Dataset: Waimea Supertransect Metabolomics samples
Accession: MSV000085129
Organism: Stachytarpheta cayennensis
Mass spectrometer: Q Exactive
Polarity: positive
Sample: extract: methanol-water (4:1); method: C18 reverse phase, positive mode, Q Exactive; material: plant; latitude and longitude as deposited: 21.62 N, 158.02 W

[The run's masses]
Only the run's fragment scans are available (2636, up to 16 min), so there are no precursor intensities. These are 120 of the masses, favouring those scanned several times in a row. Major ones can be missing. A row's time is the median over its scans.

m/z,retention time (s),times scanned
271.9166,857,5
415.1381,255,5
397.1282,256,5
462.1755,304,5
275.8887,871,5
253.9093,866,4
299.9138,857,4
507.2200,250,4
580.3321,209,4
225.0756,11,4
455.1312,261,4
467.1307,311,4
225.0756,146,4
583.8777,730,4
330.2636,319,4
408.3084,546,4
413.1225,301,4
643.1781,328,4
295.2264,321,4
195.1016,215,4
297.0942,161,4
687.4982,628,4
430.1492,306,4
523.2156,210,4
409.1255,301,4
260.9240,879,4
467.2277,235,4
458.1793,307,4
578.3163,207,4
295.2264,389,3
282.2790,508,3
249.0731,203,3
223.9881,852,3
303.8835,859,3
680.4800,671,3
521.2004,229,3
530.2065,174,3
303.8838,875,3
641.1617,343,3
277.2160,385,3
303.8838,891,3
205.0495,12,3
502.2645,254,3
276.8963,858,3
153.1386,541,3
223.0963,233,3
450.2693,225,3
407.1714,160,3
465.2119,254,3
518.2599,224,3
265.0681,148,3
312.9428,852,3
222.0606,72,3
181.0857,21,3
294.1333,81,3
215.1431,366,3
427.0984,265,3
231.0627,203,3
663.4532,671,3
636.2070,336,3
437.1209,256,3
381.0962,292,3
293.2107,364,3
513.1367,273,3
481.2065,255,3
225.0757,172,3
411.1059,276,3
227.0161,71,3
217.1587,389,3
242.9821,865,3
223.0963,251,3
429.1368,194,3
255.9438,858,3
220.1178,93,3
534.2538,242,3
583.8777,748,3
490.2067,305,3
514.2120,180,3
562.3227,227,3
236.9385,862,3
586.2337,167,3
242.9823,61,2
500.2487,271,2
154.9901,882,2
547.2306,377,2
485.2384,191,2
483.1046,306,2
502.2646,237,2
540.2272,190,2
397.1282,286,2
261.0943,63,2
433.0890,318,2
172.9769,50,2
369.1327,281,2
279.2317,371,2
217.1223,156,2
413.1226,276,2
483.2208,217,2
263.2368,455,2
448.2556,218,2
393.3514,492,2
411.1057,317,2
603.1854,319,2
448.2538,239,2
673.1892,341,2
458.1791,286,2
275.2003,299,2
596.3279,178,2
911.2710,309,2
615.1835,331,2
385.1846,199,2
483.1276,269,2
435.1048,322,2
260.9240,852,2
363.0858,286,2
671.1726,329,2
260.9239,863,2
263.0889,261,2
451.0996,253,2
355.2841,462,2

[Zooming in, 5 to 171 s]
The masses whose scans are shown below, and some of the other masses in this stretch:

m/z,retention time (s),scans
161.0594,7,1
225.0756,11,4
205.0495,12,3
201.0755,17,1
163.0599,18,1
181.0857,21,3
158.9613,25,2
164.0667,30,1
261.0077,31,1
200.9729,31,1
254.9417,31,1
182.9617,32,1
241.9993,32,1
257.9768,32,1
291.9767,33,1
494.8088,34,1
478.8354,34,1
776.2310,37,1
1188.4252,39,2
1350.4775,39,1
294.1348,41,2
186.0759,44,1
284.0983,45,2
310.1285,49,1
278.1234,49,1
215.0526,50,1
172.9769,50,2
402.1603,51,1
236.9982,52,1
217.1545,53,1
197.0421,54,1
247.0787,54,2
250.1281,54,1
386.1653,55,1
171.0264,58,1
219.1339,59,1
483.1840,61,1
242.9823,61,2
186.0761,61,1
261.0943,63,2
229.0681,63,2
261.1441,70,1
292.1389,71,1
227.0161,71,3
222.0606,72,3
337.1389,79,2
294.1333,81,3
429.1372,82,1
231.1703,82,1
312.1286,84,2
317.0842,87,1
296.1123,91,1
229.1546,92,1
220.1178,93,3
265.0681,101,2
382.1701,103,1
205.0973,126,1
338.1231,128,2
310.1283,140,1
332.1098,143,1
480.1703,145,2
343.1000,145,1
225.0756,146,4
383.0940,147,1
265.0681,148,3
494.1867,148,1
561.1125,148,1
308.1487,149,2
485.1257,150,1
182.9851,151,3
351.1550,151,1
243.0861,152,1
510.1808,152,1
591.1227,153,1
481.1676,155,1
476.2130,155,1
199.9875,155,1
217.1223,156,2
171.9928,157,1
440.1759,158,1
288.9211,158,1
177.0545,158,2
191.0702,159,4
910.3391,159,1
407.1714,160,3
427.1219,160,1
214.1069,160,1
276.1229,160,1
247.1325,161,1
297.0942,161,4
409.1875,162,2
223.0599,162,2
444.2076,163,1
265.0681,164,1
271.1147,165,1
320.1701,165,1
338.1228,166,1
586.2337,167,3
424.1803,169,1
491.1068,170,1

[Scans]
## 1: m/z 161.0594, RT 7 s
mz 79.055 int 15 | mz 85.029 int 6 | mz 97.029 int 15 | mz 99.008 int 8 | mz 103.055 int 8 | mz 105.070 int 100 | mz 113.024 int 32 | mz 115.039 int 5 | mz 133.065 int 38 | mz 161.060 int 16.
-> Ion formula C10H9O2+; adduct and structure open.
Peaks: 79.055: C6H7+; 85.029: C4H5O2+; 97.029: C5H5O2+; 103.055: C8H7+; 105.070: C8H9+; 133.065: C9H9O+; 161.060: C10H9O2+ precursor

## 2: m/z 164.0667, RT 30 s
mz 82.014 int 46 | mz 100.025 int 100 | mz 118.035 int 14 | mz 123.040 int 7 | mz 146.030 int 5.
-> Likely magnesium adduct ion: MgC6H10N3O+.

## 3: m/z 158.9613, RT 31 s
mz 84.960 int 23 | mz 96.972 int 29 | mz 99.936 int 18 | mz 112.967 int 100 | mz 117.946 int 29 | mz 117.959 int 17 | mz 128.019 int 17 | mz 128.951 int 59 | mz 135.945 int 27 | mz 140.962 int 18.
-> Reads as salt cluster ion.

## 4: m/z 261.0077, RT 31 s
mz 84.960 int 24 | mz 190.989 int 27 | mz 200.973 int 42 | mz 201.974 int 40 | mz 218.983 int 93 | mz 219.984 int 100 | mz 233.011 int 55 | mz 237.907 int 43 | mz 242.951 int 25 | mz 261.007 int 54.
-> Reads as inorganic or metal-containing ion.

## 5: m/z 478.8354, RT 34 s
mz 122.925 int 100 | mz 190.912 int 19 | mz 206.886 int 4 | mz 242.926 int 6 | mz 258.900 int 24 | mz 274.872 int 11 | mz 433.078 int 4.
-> Reads as inorganic or metal-containing ion.

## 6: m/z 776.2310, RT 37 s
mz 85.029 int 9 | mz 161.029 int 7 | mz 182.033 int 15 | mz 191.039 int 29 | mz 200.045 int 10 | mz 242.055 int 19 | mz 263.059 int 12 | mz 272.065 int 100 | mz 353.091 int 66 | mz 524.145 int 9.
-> By mass alone: 85.029 C4H5O2+.

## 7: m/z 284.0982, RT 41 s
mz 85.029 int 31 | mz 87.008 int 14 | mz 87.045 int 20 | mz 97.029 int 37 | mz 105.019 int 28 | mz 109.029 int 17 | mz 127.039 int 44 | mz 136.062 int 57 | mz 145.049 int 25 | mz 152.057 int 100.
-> Neutral losses: C5H8O4 to 152.057. Candidate ion formulas, none certain: C10H14N5O5+ 0.68. The first would be C10H13N5O5 as [M+H]+. If C10H14N5O5+: assigned ions: 152.057 C5H6N5O+, 145.049 C6H9O4+, 136.062 C5H6N5+, 127.039 C6H7O3+, 109.029 C6H5O2+, 105.019 C3H5O4+, 97.029 C5H5O2+, 87.045 C4H7O2+, 87.008 C3H3O3+, 85.029 C4H5O2+.

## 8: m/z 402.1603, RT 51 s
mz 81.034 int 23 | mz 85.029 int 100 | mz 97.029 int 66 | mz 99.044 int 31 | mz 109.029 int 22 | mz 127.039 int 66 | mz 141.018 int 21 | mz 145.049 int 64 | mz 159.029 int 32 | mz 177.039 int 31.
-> Ion C14H28NO12+, likely [M+NH4]+ of C14H24O12; structure open. Likely class: Organooxygen compounds.
Peaks: 81.034: C5H5O+; 85.029: C4H5O2+; 97.029: C5H5O2+; 99.044: C5H7O2+; 109.029: C6H5O2+; 127.039: C6H7O3+; 141.018: C6H5O4+; 145.049: C6H9O4+; 159.029: C6H7O5+; 177.039: C6H9O6+

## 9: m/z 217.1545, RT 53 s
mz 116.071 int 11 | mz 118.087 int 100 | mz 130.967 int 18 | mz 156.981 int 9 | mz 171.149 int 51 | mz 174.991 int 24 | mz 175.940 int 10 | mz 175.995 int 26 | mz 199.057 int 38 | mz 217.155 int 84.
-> Ion C10H21N2O3+, likely [M+H]+ of C10H20N2O3; structure open. Likely class: Carboxylic acids and derivatives.
Peaks: 116.071: C5H10NO2+; 118.087: C5H12NO2+; 171.149: C9H19N2O+; 217.155: C10H21N2O3+ precursor

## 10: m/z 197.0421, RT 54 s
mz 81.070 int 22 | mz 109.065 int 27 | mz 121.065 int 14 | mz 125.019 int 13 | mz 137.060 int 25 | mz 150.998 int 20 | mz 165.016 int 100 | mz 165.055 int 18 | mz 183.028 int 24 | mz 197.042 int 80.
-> Ion C7H10NaO5+, likely [M+Na]+ of C7H10O5; structure open.
Peaks: 165.016: C6H6NaO4+; 197.042: C7H10NaO5+ precursor

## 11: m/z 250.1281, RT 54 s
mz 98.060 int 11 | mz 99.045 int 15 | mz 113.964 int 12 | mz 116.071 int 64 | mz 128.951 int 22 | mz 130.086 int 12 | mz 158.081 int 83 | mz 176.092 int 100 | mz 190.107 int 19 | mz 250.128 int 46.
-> Ion C10H20NO6+, likely [M+H]+ of C10H19NO6; structure open. Likely class: Carboxylic acids and derivatives.
Peaks: 98.060: C5H8NO+; 99.045: C5H7O2+; 116.071: C5H10NO2+; 130.086: C6H12NO2+; 158.081: C7H12NO3+; 176.092: C7H14NO4+; 250.128: C10H20NO6+ precursor

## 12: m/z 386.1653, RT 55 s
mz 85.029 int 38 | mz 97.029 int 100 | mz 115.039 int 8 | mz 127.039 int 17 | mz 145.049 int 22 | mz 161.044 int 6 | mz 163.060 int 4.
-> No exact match. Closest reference: Palatinose, OCC1OC(OCC2OC(O)(CO)C(O)C2O)C(O)C(O)C1O ([M+NH4]+ 360.1500), shifted by +26.0157 (+C2H2). Likely C14H24O11, observed as [M+NH4]+. Most simply C2H2 more (two carbons and a double bond), position undetermined. The link is tentative.
Peaks: 85.029: C4H5O2+; 97.029: C5H5O2+; 115.039: C5H7O3+; 127.039: C6H7O3+; 145.049: C6H9O4+; 163.060: C6H11O5+

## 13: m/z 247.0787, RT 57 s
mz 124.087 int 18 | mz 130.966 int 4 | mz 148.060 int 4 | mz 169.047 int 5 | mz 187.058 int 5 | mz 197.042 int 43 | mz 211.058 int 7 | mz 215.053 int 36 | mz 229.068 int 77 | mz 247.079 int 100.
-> Ion C8H16NaO7+, likely [M+Na]+ of C8H16O7; structure open.
Peaks: 169.047: C6H10NaO4+; 187.058: C6H12NaO5+; 215.053: C7H12NaO6+; 229.068: C8H14NaO6+; 247.079: C8H16NaO7+ precursor

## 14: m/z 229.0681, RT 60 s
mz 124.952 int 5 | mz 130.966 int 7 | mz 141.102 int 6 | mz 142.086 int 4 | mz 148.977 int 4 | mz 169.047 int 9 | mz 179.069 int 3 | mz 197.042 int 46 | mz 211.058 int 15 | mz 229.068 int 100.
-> Ion C8H14NaO6+, likely [M+Na]+ of C8H14O6; structure open.
Peaks: 169.047: C6H10NaO4+; 197.042: C7H10NaO5+; 211.058: C8H12NaO5+; 229.068: C8H14NaO6+ precursor

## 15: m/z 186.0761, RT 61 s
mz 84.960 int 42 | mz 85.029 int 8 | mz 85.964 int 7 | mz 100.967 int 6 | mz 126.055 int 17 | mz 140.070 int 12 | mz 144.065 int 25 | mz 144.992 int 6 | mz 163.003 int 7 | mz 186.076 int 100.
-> Ion formula C8H12NO4+; adduct and structure open.
Peaks: 85.029: C4H5O2+; 126.055: C6H8NO2+; 140.070: C7H10NO2+; 144.065: C6H10NO3+; 186.076: C8H12NO4+ precursor

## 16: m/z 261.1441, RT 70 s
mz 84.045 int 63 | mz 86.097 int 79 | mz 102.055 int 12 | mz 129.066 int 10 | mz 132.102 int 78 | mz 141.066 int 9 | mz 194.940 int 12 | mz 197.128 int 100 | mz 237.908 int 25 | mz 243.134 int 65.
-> Ion C11H21N2O5+, likely [M+H]+ of C11H20N2O5; structure open.
Peaks: 84.045: C4H6NO+; 86.097: C5H12N+; 102.055: C4H8NO2+; 129.066: C5H9N2O2+; 132.102: C6H14NO2+; 141.066: C6H9N2O2+; 197.128: C10H17N2O2+; 243.134: C11H19N2O4+
Ranked candidates for C11H20N2O5 [M+H]+: 50% Glu-Leu, CC(C)CC(NC(=O)C(N)CCC(=O)O)C(=O)O; 4% glutamylisoleucine, CCC(C)C(NC(=O)C(N)CCC(=O)O)C(=O)O; 46% not listed

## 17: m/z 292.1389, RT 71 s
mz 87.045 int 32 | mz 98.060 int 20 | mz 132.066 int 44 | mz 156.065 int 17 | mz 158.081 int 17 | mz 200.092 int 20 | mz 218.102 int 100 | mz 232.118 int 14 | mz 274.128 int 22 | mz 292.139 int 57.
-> Ion C12H22NO7+, likely [M+H]+ of C12H21NO7; structure open.
Peaks: 87.045: C4H7O2+; 98.060: C5H8NO+; 132.066: C5H10NO3+; 156.065: C7H10NO3+; 158.081: C7H12NO3+; 200.092: C9H14NO4+; 218.102: C9H16NO5+; 232.118: C10H18NO5+; 274.128: C12H20NO6+; 292.139: C12H22NO7+ precursor

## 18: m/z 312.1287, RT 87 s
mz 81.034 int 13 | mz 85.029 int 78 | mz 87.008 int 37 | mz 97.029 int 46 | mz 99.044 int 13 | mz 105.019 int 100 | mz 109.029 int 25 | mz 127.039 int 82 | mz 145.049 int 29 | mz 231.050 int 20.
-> Ion C11H22NO9+, likely [M+NH4]+ of C11H18O9; structure open.
Peaks: 81.034: C5H5O+; 85.029: C4H5O2+; 87.008: C3H3O3+; 97.029: C5H5O2+; 99.044: C5H7O2+; 105.019: C3H5O4+; 109.029: C6H5O2+; 127.039: C6H7O3+; 145.049: C6H9O4+; 231.050: C9H11O7+
Ranked candidates for C11H18O9 [M+NH4]+: 19% CCOC1OC(COC(=O)CC(=O)O)C(O)C(O)C1O (in silico); 81% not listed

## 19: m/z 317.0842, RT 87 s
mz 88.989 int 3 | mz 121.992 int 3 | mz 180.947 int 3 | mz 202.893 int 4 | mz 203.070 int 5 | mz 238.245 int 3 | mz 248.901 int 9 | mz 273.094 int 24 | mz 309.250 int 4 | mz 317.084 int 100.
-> Appears at about the same time as scan 18, and the two masses fit one molecule, C11H18O9, as [M+NH4]+ there and [M+Na]+ here. So this ion is probably C11H18NaO9+.

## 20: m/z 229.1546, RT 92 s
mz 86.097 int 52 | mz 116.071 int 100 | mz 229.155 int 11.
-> Ion C11H21N2O3+, likely [M+H]+ of C11H20N2O3; structure open. Likely class: Carboxylic acids and derivatives.
Peaks: 86.097: C5H12N+; 116.071: C5H10NO2+; 229.155: C11H21N2O3+ precursor
Ranked candidates for C11H20N2O3 [M+H]+: 18% H-Ile-Pro-OH, CCC(C)C(N)C(=O)N1CCCC1C(=O)O; 14% Leucylproline, CC(C)CC(N)C(=O)N1CCCC1C(=O)O; 68% not listed

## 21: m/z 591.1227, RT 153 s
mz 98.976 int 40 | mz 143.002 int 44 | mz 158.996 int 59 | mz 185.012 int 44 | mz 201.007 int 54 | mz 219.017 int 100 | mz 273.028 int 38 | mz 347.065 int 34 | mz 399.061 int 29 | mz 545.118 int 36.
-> Neutral losses: CH2O2 to 545.118.

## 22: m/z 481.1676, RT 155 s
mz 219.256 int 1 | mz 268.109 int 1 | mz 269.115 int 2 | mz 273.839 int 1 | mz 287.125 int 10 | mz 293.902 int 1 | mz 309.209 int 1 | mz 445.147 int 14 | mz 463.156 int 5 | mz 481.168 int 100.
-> Best ion formula, uncertain: C21H30NaO11+.
Peaks: 269.115: C15H18NaO3+; 287.125: C15H20NaO4+; 481.168: C21H30NaO11+ precursor

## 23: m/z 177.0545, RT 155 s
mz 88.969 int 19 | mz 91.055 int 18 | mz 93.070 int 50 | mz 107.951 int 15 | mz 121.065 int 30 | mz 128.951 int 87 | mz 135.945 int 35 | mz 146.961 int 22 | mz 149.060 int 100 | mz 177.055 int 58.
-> Best ion formula, uncertain: C10H9O3+.
Peaks: 91.055: C7H7+; 93.070: C7H9+; 121.065: C8H9O+; 149.060: C9H9O2+; 177.055: C10H9O3+ precursor

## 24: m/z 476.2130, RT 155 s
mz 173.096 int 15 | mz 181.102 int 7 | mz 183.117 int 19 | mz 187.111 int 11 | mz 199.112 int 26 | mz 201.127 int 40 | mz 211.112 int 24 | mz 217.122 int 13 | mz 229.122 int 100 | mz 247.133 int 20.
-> Best ion formula, uncertain: C21H34NO11+. This ion alone may not settle the call.
Peaks: 173.096: C12H13O+; 181.102: C14H13+; 183.117: C14H15+; 187.111: C13H15O+; 199.112: C14H15O+; 201.127: C14H17O+; 211.112: C15H15O+; 217.122: C14H17O2+; 229.122: C15H17O2+; 247.133: C15H19O3+

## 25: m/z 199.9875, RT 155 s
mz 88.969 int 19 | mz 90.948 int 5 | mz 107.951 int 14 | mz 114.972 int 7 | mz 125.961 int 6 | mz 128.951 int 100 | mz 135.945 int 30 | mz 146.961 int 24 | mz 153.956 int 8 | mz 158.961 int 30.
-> Reads as inorganic or metal-containing ion.

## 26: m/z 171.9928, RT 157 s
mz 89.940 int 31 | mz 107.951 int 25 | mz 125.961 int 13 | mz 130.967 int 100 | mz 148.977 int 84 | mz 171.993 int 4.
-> Reads as inorganic or metal-containing ion.

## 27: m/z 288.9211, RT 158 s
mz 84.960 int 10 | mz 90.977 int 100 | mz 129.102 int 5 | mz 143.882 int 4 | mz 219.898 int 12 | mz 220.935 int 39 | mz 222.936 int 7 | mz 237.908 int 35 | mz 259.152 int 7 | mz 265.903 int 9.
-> Reads as inorganic or metal-containing ion.

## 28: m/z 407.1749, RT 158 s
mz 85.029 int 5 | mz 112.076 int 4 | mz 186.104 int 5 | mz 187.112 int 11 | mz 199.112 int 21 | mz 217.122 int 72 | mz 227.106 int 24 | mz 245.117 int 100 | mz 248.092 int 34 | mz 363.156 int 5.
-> Candidate ion formulas, none certain: C19H27N4O4S+ 0.10.

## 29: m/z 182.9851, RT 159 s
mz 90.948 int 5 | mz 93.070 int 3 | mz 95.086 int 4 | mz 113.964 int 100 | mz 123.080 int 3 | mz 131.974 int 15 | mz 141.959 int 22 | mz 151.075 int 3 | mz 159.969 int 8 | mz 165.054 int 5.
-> Reads as inorganic or metal-containing ion.

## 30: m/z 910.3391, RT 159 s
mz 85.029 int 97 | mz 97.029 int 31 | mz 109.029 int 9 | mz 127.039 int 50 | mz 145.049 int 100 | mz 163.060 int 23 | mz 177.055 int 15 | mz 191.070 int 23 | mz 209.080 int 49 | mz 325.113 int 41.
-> Ion C35H60NO26+, likely [M+NH4]+ of C35H56O26; structure open.
Peaks: 85.029: C4H5O2+; 97.029: C5H5O2+; 109.029: C6H5O2+; 127.039: C6H7O3+; 145.049: C6H9O4+; 163.060: C6H11O5+; 177.055: C10H9O3+; 191.070: C11H11O3+; 209.080: C11H13O4+; 325.113: C12H21O10+

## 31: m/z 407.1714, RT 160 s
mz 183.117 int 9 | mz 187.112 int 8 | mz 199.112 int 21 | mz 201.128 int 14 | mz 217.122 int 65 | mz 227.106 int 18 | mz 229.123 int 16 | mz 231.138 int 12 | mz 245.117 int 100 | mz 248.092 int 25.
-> Ion formula C21H27O8+; adduct and structure open.
Peaks: 183.117: C14H15+; 187.112: C13H15O+; 199.112: C14H15O+; 201.128: C14H17O+; 217.122: C14H17O2+; 227.106: C15H15O2+; 229.123: C15H17O2+; 231.138: C15H19O2+; 245.117: C15H17O3+

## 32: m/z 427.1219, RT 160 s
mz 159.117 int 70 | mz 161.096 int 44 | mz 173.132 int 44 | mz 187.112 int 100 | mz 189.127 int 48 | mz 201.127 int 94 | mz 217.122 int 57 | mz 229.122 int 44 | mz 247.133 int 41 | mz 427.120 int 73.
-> Tentatively Theviridoside, COC(=O)C1=COC(OC2OC(CO)C(O)C(O)C2O)C2C(CO)=CCC12O or a related isomer (C17H24O11, [M+Na]+).
Peaks: 159.117: C12H15+; 161.096: C11H13O+; 173.132: C13H17+; 187.112: C13H15O+; 189.127: C13H17O+; 201.127: C14H17O+; 217.122: C14H17O2+; 229.122: C15H17O2+; 247.133: C15H19O3+; 427.120: C17H24NaO11+ precursor
Ranked candidates for C17H24O11 [M+Na]+: 20% Theviridoside, COC(=O)C1=COC(OC2OC(CO)C(O)C(O)C2O)C2C(CO)=CCC12O; 6% hastatoside, COC(=O)C1=COC(OC2OC(CO)C(O)C(O)C2O)C2C(C)CC(=O)C12O; 6% gardenoside, COC(=O)C1=COC(OC2OC(CO)C(O)C(O)C2O)C2C1C=CC2(O)CO; 5% COC(=O)C1=COC(OC2OC(CO)C(O)C(O)C2O)C2C1(O)CC1OC12C; 63% not listed

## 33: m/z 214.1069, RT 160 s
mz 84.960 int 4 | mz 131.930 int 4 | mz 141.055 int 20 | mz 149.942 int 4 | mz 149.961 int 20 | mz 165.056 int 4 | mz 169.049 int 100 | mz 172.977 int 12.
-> Best ion formula, uncertain: C10H16NO4+.
Peaks: 141.055: C7H9O3+; 169.049: C8H9O4+

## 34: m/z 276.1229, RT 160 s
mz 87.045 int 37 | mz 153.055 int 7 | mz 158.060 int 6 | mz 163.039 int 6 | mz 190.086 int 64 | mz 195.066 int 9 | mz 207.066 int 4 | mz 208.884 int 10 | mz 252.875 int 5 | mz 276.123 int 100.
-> Ion formula C15H18NO4+; adduct and structure open.
Peaks: 87.045: C4H7O2+; 153.055: C8H9O3+; 158.060: C10H8NO+; 163.039: C9H7O3+; 190.086: C11H12NO2+; 195.066: C10H11O4+; 207.066: C11H11O4+; 276.123: C15H18NO4+ precursor

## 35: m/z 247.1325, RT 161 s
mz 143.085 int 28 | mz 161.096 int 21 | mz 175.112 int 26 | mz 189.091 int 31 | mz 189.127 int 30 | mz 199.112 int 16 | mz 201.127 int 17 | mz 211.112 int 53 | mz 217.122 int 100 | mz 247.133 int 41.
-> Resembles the [M+H]+ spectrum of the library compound (CC1C(=O)OC2C1CCC1(C)C(=O)C(=O)C(O)C(C)C21, m/z 281.1384); the precursor differs by -H2O2. That gives C15H18O3 ([M+H]+). The formula is firmer than the structure.
Peaks: 143.085: C11H11+; 161.096: C11H13O+; 175.112: C12H15O+; 189.091: C12H13O2+; 189.127: C13H17O+; 199.112: C14H15O+; 201.127: C14H17O+; 211.112: C15H15O+; 217.122: C14H17O2+; 247.133: C15H19O3+ precursor

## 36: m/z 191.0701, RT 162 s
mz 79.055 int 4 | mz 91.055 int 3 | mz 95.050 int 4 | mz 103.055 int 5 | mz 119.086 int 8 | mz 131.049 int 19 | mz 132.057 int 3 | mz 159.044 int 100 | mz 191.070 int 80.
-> Ion formula C11H11O3+; adduct and structure open.
Peaks: 95.050: C6H7O+; 103.055: C8H7+; 119.086: C9H11+; 131.049: C9H7O+; 159.044: C10H7O2+; 191.070: C11H11O3+ precursor

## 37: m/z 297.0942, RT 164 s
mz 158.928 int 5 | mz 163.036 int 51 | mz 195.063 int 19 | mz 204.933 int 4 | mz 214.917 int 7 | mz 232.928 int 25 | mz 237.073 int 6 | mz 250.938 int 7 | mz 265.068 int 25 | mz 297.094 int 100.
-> Ion C12H18NaO7+, likely [M+Na]+ of C12H18O7; structure open.
Peaks: 163.036: C7H8NaO3+; 195.063: C8H12NaO4+; 265.068: C11H14NaO6+; 297.094: C12H18NaO7+ precursor

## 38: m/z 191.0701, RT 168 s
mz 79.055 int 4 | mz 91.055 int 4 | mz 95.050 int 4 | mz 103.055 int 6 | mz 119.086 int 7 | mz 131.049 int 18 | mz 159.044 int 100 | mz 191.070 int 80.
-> Ion formula C11H11O3+; adduct and structure open.
Peaks: 79.055: C6H7+; 95.050: C6H7O+; 103.055: C8H7+; 119.086: C9H11+; 131.049: C9H7O+; 159.044: C10H7O2+; 191.070: C11H11O3+ precursor

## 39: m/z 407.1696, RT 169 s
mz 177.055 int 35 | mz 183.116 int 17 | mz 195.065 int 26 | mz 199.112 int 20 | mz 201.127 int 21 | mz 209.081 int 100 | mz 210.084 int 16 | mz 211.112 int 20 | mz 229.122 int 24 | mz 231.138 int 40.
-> Best ion formula, uncertain: C21H27O8+. This scan alone may not settle the call.
Peaks: 177.055: C10H9O3+; 195.065: C10H11O4+; 199.112: C14H15O+; 201.127: C14H17O+; 209.081: C11H13O4+; 211.112: C15H15O+; 229.122: C15H17O2+; 231.138: C15H19O2+

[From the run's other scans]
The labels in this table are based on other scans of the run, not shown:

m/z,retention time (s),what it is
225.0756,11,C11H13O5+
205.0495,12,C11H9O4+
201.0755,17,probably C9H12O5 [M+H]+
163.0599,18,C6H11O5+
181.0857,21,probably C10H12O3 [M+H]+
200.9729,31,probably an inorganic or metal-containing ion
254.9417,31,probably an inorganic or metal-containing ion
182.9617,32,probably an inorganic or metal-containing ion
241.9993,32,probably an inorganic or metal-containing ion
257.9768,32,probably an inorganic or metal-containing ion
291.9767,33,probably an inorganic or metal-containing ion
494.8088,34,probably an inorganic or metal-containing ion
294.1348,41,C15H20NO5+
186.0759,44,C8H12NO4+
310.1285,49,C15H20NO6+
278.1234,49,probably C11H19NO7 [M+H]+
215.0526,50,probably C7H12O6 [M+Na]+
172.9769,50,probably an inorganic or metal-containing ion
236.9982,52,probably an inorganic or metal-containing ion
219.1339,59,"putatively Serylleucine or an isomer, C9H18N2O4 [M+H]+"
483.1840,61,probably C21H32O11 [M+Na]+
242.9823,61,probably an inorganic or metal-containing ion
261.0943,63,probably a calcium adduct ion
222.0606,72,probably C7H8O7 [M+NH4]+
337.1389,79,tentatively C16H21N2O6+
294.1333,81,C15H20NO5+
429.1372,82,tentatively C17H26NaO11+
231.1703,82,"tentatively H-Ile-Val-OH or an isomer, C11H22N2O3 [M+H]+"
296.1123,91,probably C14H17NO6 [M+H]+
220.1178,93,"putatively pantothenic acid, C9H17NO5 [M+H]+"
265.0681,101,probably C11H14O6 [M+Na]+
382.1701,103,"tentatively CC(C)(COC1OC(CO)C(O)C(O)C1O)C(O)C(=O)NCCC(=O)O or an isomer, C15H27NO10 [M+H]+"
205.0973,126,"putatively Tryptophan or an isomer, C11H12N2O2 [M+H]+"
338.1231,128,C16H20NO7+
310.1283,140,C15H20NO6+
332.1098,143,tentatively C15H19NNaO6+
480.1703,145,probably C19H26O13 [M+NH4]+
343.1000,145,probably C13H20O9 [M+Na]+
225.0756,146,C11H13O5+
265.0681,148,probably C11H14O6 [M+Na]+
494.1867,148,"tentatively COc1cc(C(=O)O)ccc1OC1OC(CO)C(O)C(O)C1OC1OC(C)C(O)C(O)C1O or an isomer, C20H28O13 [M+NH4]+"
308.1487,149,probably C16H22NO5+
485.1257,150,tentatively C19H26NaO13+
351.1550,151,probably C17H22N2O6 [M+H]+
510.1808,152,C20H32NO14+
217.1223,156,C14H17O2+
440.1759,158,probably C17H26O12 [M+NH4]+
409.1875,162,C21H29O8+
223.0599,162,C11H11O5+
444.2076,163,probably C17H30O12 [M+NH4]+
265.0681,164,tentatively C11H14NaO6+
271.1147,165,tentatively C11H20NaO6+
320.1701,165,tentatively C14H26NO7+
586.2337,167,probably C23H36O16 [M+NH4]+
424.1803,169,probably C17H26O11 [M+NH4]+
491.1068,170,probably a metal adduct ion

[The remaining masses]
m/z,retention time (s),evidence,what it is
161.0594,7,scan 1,C10H9O2+
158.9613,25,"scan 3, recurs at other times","probably a salt cluster ion (perhaps background, or a peak's tail)"
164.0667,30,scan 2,probably a magnesium adduct ion
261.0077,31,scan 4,probably an inorganic or metal-containing ion
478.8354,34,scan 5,probably an inorganic or metal-containing ion
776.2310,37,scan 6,not assigned
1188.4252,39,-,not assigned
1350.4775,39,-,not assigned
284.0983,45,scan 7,not assigned
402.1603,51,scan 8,probably C14H24O12 [M+NH4]+
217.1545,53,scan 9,probably C10H20N2O3 [M+H]+
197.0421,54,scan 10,probably C7H10O5 [M+Na]+
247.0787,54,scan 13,probably C8H16O7 [M+Na]+
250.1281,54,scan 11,probably C10H19NO6 [M+H]+
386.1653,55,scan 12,probably C14H24O11 [M+NH4]+
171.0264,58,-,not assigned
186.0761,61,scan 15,C8H12NO4+
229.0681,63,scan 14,probably C8H14O6 [M+Na]+
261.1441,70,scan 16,probably C11H20N2O5 [M+H]+
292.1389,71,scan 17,probably C12H21NO7 [M+H]+
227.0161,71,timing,probably [M+Na]+ of the molecule that gives 222.0606 (C7H8O7)
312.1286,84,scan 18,probably C11H18O9 [M+NH4]+
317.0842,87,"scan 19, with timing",probably [M+Na]+ of the molecule that gives 312.1286 (C11H18O9)
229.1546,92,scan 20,probably C11H20N2O3 [M+H]+
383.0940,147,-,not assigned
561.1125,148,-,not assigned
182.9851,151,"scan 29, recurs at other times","probably an inorganic or metal-containing ion (perhaps background, or a peak's tail)"
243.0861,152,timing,probably [M+H]+ of the molecule that gives 265.0681 (C11H14O6)
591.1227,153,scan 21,not assigned
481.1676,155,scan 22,tentatively C21H30NaO11+
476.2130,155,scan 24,tentatively C21H34NO11+
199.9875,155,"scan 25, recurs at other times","probably an inorganic or metal-containing ion (perhaps background, or a peak's tail)"
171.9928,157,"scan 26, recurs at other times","probably an inorganic or metal-containing ion (perhaps background, or a peak's tail)"
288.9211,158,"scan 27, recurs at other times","probably an inorganic or metal-containing ion (perhaps background, or a peak's tail)"
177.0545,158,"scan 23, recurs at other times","tentatively C10H9O3+ (perhaps background, or a peak's tail)"
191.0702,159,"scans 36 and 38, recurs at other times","C11H11O3+ (perhaps background, or a peak's tail)"
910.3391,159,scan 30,probably C35H56O26 [M+NH4]+
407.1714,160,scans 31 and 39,C21H27O8+
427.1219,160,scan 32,"tentatively Theviridoside or an isomer, C17H24O11 [M+Na]+"
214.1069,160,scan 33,tentatively C10H16NO4+
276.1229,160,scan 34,C15H18NO4+
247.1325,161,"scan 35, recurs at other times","probably C15H18O3 [M+H]+ (perhaps background, or a peak's tail)"
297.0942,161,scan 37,probably C12H18O7 [M+Na]+
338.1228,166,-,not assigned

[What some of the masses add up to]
- At 72 s, 2 masses probably come from one molecule, C7H8O7: 222.0606 [M+NH4]+ and 227.0161 [M+Na]+.
- At 84 s, 2 masses probably come from one molecule, C11H18O9: 312.1286 [M+NH4]+ and 317.0842 [M+Na]+.
- At 148 s, 2 masses probably come from one molecule, C11H14O6: 265.0681 [M+Na]+ and 243.0861 [M+H]+.